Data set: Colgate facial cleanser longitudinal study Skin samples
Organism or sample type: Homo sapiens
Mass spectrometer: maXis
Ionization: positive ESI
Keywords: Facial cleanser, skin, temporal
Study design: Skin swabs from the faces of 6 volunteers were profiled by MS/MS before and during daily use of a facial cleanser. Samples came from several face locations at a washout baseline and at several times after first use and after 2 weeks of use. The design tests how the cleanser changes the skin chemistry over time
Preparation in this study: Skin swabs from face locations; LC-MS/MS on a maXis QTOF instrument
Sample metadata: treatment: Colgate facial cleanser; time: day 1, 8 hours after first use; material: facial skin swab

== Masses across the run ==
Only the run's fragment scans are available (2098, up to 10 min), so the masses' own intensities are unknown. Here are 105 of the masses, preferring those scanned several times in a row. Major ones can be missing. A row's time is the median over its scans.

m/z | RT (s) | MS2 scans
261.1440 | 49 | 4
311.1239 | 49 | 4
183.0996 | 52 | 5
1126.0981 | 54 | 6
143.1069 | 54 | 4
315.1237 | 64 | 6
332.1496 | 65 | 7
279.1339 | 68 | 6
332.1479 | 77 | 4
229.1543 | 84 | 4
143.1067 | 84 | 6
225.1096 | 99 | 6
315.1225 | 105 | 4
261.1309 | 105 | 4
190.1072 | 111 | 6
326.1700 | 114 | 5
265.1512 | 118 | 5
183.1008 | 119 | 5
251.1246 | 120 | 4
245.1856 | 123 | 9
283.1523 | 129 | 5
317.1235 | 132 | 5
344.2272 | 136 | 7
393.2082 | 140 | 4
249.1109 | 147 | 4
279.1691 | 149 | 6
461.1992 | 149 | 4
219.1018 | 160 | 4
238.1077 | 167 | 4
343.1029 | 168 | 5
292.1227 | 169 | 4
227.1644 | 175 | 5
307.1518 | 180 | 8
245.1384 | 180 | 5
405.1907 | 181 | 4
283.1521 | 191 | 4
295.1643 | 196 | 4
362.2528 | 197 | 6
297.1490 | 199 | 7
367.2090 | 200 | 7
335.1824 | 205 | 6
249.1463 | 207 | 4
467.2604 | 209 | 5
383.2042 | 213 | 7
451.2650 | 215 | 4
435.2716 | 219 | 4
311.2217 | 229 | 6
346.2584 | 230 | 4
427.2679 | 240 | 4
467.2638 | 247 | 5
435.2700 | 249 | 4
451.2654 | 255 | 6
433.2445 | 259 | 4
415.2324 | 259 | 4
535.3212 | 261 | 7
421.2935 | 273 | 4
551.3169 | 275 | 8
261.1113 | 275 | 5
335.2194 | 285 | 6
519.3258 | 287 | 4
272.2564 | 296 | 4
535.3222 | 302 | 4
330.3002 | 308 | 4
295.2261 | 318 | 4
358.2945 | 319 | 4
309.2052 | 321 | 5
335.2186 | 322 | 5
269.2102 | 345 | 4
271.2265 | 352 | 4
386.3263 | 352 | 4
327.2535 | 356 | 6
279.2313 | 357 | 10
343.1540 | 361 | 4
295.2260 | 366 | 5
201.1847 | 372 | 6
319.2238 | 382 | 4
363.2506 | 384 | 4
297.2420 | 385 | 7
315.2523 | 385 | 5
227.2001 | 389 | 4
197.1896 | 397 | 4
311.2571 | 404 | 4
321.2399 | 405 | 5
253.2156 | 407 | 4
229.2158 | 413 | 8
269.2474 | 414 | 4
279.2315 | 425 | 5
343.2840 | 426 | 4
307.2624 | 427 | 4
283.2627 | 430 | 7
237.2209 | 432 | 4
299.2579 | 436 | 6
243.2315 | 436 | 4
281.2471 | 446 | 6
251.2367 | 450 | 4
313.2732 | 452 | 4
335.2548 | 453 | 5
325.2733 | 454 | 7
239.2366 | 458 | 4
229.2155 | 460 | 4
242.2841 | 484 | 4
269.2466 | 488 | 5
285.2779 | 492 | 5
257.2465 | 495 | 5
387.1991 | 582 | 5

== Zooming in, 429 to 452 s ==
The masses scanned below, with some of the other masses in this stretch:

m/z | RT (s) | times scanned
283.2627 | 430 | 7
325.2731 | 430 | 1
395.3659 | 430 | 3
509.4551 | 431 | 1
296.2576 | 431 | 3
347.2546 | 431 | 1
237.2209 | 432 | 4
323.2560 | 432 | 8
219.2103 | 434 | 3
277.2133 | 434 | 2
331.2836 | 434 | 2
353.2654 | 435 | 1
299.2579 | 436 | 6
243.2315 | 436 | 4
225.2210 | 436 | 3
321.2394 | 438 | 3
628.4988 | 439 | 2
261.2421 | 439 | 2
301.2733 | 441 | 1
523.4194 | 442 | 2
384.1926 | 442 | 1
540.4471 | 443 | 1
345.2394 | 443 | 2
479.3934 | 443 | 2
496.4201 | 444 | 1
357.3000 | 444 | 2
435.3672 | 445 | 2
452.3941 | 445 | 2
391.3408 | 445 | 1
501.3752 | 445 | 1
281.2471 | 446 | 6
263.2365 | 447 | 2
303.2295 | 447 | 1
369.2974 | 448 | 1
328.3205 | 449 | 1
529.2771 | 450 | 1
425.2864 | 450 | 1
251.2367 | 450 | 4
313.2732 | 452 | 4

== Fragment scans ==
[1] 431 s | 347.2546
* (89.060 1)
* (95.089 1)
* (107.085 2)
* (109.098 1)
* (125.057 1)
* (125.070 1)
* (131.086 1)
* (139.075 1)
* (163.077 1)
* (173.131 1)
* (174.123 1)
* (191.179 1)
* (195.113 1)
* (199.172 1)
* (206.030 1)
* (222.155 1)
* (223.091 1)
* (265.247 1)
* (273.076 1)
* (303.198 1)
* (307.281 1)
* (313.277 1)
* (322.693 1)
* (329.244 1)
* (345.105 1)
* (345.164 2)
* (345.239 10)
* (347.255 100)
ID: Ion formula C20H36NaO3+; adduct and structure open. Another ion of the same compound would help confirm this.

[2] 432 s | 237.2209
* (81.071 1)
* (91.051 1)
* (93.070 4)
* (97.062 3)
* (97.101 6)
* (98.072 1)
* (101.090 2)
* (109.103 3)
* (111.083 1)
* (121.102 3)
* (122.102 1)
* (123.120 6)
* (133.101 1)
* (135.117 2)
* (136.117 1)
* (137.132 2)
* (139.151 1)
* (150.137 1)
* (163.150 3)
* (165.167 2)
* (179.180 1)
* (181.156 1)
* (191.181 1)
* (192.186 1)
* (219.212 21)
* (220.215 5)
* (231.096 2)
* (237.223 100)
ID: Ion C16H29O+, likely [M+H]+ of C16H28O; structure open.
Peak assignments: 81.071 C6H9+ (loss of C10H20O); 93.070 C7H9+ (loss of C9H20O); 97.101 C7H13+ (loss of C9H16O); 121.102 C9H13+ (loss of C7H16O); 135.117 C10H15+ (loss of C6H14O); 137.132 C10H17+ (loss of C6H12O); 179.180 C13H23+ (loss of C3H6O); 191.181 C14H23+ (loss of C2H6O); 219.212 C16H27+ (loss of H2O); 237.223 C16H29O+ precursor
Ranked candidates for C16H28O [M+H]+: Ambroxide, CC1(C)CCCC2(C)C1CCC1(C)OCCC12 7%; other 93%

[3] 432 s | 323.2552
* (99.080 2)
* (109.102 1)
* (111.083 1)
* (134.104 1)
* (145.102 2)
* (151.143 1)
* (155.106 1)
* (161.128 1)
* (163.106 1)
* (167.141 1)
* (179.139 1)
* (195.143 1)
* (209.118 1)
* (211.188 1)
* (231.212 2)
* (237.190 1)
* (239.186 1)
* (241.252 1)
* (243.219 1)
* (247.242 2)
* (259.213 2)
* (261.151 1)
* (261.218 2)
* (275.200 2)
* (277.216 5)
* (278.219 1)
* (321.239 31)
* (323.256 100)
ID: Ion formula C20H35O3+; adduct and structure open. This scan alone may not settle the call.

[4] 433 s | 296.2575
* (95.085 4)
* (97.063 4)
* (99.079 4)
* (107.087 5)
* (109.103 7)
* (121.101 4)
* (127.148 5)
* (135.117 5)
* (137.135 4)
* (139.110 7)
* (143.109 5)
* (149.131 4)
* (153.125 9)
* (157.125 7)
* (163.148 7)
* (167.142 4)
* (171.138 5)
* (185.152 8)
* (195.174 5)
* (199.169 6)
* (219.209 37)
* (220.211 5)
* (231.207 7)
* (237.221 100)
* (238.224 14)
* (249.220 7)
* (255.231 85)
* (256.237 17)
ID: Tentative composition C18H34NO2+. This scan alone may not settle the call.
Peak assignments: 107.087 C8H11+ (loss of C10H23NO2); 127.148 C9H19+ (loss of C9H15NO2); 135.117 C10H15+ (loss of C8H19NO2); 163.148 C12H19+ (loss of C6H15NO2); 171.138 C10H19O2+ (loss of C8H15N); 185.152 C11H21O2+ (loss of C7H13N); 195.174 C13H23O+ (loss of C5H11NO); 199.169 C12H23O2+ (loss of C6H11N); 219.209 C16H27+ (loss of C2H7NO2); 237.221 C16H29O+ (loss of C2H5NO); 249.220 C17H29O+ (loss of CH5NO); 255.231 C16H31O2+ (loss of C2H3N)

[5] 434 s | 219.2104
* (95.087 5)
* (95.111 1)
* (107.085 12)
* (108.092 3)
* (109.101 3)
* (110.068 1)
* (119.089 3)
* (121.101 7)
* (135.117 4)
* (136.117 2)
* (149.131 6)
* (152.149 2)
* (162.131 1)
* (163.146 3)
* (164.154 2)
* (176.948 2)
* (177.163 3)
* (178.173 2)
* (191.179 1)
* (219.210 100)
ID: Elutes with scan 2, and together they fit one molecule, C16H28O, as [M+H]+ there and [M+H-H2O]+ here. The ion is then C16H27+.
Peak assignments: 95.087 C7H11+ (loss of C9H16); 107.085 C8H11+ (loss of C8H16); 109.101 C8H13+ (loss of C8H14); 121.101 C9H13+ (loss of C7H14); 135.117 C10H15+ (loss of C6H12); 177.163 C13H21+ (loss of C3H6); 191.179 C14H23+ (loss of C2H4); 219.210 C16H27+ precursor

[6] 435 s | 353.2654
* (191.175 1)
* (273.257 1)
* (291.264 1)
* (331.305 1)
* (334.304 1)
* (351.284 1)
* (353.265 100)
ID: Ion formula C19H38NaO4+; adduct and structure open. Another ion of the same compound would help confirm this.

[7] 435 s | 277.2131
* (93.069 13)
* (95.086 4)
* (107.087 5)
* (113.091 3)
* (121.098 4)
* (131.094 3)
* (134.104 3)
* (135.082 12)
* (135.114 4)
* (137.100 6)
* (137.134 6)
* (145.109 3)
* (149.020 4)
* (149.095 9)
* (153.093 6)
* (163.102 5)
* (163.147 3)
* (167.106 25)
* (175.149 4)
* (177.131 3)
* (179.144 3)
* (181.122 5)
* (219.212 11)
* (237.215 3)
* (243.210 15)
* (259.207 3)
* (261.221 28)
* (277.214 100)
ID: Tentative composition C16H30NaO2+.

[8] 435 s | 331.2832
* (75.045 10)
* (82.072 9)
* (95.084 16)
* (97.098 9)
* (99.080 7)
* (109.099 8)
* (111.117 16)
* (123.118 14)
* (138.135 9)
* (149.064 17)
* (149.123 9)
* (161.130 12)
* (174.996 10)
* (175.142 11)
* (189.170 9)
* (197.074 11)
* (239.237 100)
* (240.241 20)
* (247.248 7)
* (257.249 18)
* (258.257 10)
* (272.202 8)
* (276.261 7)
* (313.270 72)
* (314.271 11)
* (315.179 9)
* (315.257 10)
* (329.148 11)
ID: A weak lead: MG 16:0, C19H38O4, [M+H]+.

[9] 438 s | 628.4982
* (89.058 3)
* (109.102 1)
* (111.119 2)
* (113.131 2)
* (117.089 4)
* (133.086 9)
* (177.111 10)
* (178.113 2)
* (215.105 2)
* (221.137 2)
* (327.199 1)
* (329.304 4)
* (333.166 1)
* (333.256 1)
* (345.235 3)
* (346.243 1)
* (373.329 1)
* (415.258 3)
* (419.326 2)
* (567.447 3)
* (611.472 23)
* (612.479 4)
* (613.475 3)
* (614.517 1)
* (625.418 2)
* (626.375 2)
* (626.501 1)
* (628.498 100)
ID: Ion C32H70NO10+, likely [M+NH4]+ of C32H66O10; structure open.
Peak assignments: 109.102 C8H13+; 113.131 C8H17+; 133.086 C6H13O3+; 177.111 C8H17O4+; 221.137 C10H21O5+; 329.304 C20H41O3+; 333.256 C25H33+; 567.447 C30H63O9+ (loss of C2H7NO); 611.472 C32H67O10+ (loss of NH3); 628.498 C32H70NO10+ precursor
Ranked candidates for C32H66O10 [M+NH4]+: CCCCCCCCCCCCCCOCCOCCOCCOCCOCCOCCOCCOCCOCCO 44%; other 56%

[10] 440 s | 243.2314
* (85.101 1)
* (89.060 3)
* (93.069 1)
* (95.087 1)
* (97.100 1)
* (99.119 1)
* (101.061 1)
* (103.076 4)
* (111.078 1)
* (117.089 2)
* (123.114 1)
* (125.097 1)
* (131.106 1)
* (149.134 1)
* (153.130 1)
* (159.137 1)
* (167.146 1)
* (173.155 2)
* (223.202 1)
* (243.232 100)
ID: Ion C15H31O2+, likely [M+H]+ of C15H30O2; structure open. Class: Fatty Acyls.
Peak assignments: 85.101 C6H13+ (loss of C9H18O2); 93.069 C7H9+; 95.087 C7H11+; 97.100 C7H13+ (loss of C8H18O2); 103.076 C5H11O2+ (loss of C10H20); 125.097 C8H13O+; 131.106 C7H15O2+ (loss of C8H16); 173.155 C10H21O2+ (loss of C5H10); 243.232 C15H31O2+ precursor
Ranked candidates for C15H30O2 [M+H]+: Pentadecanoic acid, CCCCCCCCCCCCCCC(=O)O 21%; Methyl tetradecanoate, CCCCCCCCCCCCCC(=O)OC 6%; other 73%

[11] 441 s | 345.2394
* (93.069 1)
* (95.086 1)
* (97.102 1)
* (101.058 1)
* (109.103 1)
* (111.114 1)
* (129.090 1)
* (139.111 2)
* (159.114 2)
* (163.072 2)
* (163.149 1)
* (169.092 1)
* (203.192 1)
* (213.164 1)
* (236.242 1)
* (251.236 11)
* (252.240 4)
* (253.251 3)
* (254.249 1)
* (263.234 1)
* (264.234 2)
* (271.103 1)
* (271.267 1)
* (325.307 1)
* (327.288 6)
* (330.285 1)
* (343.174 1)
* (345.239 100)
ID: Ion formula C20H34NaO3+; adduct and structure open. Another ion of the same compound would help confirm this.

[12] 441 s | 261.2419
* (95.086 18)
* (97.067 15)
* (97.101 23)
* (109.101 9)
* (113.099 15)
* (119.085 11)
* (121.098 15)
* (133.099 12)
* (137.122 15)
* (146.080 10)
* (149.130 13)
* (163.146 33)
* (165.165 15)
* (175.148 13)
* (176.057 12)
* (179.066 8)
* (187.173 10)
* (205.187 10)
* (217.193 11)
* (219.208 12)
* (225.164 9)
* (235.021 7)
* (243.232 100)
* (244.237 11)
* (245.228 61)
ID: Tentative composition C15H33O3+. Some main peaks are unassigned, so the spectrum may be mixed.

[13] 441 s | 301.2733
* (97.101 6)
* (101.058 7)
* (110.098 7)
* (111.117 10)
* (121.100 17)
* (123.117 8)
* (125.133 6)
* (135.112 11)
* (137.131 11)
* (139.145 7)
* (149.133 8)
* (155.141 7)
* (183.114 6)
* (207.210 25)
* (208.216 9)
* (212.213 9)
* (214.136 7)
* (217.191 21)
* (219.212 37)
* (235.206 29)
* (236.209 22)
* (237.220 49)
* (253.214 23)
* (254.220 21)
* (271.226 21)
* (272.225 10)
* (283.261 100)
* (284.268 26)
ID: Ion formula C18H37O3+; adduct and structure open.

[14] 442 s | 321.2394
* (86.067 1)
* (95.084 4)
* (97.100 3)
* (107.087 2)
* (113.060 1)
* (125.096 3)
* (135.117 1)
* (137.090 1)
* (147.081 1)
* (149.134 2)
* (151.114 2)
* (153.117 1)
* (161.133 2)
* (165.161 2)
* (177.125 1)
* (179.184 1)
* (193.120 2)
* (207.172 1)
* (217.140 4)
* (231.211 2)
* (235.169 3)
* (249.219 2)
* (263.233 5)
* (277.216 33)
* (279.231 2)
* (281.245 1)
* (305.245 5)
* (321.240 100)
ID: Tentative composition C18H34NaO3+. This scan alone may not settle the call.

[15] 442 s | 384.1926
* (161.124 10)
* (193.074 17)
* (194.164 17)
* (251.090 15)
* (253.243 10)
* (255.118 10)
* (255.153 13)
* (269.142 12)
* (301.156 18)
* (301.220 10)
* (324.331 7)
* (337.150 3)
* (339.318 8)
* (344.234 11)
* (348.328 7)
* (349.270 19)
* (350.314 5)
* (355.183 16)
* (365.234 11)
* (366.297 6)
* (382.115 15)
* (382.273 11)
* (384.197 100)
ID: Ion formula C24H27NNaO2+; adduct and structure open. Another ion of the same compound would help confirm this.

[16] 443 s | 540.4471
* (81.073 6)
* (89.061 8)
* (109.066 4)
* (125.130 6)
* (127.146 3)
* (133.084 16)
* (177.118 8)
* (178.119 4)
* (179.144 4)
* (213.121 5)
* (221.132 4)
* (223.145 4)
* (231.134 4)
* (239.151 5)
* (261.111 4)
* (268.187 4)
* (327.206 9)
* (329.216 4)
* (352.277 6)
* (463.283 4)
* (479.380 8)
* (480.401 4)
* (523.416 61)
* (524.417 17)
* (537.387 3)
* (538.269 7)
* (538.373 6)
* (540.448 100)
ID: Tentative composition C28H62NO8+. This scan alone may not settle the call.

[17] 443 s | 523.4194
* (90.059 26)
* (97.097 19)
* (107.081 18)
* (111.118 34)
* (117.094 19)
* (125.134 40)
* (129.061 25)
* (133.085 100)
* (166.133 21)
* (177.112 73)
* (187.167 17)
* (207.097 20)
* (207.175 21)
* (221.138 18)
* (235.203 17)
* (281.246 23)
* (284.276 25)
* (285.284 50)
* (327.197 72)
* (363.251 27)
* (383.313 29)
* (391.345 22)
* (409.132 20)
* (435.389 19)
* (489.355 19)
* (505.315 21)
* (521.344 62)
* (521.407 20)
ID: By mass alone: 125.134 C9H17+, 111.118 C8H15+.

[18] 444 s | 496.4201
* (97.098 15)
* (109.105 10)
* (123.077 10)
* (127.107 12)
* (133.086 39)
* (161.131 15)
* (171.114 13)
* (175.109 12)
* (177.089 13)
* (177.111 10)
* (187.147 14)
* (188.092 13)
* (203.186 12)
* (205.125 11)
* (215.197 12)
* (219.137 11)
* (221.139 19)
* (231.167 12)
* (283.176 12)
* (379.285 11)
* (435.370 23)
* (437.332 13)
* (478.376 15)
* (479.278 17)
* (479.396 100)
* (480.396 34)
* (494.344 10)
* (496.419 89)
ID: Tentative composition C26H58NO7+.

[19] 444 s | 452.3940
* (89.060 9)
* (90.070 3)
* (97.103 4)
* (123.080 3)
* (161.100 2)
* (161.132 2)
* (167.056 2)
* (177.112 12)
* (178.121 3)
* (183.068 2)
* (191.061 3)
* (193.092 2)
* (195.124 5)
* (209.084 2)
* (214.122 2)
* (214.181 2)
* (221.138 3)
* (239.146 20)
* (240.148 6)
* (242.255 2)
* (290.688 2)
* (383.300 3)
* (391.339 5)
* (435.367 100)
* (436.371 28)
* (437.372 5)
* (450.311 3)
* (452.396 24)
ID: Ion C24H54NO6+, likely [M+NH4]+ of C24H50O6; structure open. Class: Organooxygen compounds.
Peak assignments: 195.124 C8H19O5+; 435.367 C24H51O6+ (loss of NH3); 452.396 C24H54NO6+ precursor
Ranked candidates for C24H50O6 [M+NH4]+: CCCCCCCCCCCCCCOCCOCCOCCOCCOCCO 52%; other 48%

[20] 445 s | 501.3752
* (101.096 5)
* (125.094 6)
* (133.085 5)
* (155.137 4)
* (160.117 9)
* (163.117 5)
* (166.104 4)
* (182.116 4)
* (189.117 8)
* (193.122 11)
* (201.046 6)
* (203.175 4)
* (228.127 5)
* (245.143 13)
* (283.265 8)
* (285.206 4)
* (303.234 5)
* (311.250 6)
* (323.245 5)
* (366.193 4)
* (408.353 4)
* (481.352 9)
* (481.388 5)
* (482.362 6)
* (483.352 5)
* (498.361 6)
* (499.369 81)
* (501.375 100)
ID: Tentative composition C26H54NaO7+. Another ion of the same compound would help confirm this.

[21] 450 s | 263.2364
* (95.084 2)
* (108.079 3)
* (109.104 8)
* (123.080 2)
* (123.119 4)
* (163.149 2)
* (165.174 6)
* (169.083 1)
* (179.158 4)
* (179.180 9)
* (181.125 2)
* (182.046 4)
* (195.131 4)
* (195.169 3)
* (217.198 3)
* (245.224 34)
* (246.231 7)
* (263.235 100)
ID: Ion formula C18H31O+; adduct and structure open. This scan alone may not settle the call.

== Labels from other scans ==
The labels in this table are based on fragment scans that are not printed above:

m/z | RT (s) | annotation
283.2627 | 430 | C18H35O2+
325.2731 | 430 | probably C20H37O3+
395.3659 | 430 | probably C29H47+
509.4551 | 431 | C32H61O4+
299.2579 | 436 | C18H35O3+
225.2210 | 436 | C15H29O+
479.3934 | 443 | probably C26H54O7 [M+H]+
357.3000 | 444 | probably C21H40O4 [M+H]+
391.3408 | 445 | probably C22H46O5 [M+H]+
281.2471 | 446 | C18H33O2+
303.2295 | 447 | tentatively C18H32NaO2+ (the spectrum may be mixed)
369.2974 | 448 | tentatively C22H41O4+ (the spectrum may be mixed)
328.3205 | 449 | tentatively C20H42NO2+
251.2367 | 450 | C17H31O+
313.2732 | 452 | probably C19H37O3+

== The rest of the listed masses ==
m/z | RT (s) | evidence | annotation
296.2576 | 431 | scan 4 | tentatively C18H34NO2+
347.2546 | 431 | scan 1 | probably C20H36NaO3+
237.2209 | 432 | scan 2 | probably C16H28O [M+H]+
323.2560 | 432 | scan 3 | probably C20H35O3+
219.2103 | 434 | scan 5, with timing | probably [M+H-H2O]+ of the molecule that gives 237.2209 (C16H28O)
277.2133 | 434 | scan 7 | tentatively C16H30NaO2+
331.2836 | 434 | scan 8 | tentatively MG 16:0, C19H38O4 [M+H]+
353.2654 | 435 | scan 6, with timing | probably [M+Na]+ of the molecule that gives 331.2836 (tentatively MG 16:0)
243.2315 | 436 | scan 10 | probably C15H30O2 [M+H]+
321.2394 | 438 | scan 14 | tentatively C18H34NaO3+
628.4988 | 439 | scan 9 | probably C32H66O10 [M+NH4]+
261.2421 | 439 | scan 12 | tentatively C15H33O3+ (the spectrum may be mixed)
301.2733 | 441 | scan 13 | probably C18H37O3+
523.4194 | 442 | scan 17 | no label
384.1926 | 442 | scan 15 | probably C24H27NNaO2+
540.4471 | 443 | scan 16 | tentatively C28H62NO8+
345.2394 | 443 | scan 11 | probably C20H34NaO3+
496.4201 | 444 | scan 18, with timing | probably [M+NH4]+ of the molecule that gives 479.3934 (C26H54O7)
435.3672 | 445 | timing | probably [M+H]+ of the molecule that gives 452.3941 (C24H50O6)
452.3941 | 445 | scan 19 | probably C24H50O6 [M+NH4]+
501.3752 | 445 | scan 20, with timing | probably [M+Na]+ of the molecule that gives 479.3934 (C26H54O7)
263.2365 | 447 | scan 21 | probably C18H31O+
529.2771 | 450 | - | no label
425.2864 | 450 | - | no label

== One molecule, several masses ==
- At 432 s, 2 masses probably come from one molecule, C16H28O: 237.2209 [M+H]+ and 219.2103 [M+H-H2O]+.
- At 434 s, 2 masses probably come from one molecule, tentatively MG 16:0 (C19H38O4): 331.2836 [M+H]+ and 353.2654 [M+Na]+.
- At 443 s, 3 masses probably come from one molecule, C26H54O7: 479.3934 [M+H]+, 501.3752 [M+Na]+ and 496.4201 [M+NH4]+.
- At 445 s, 2 masses probably come from one molecule, C24H50O6: 452.3941 [M+NH4]+ and 435.3672 [M+H]+.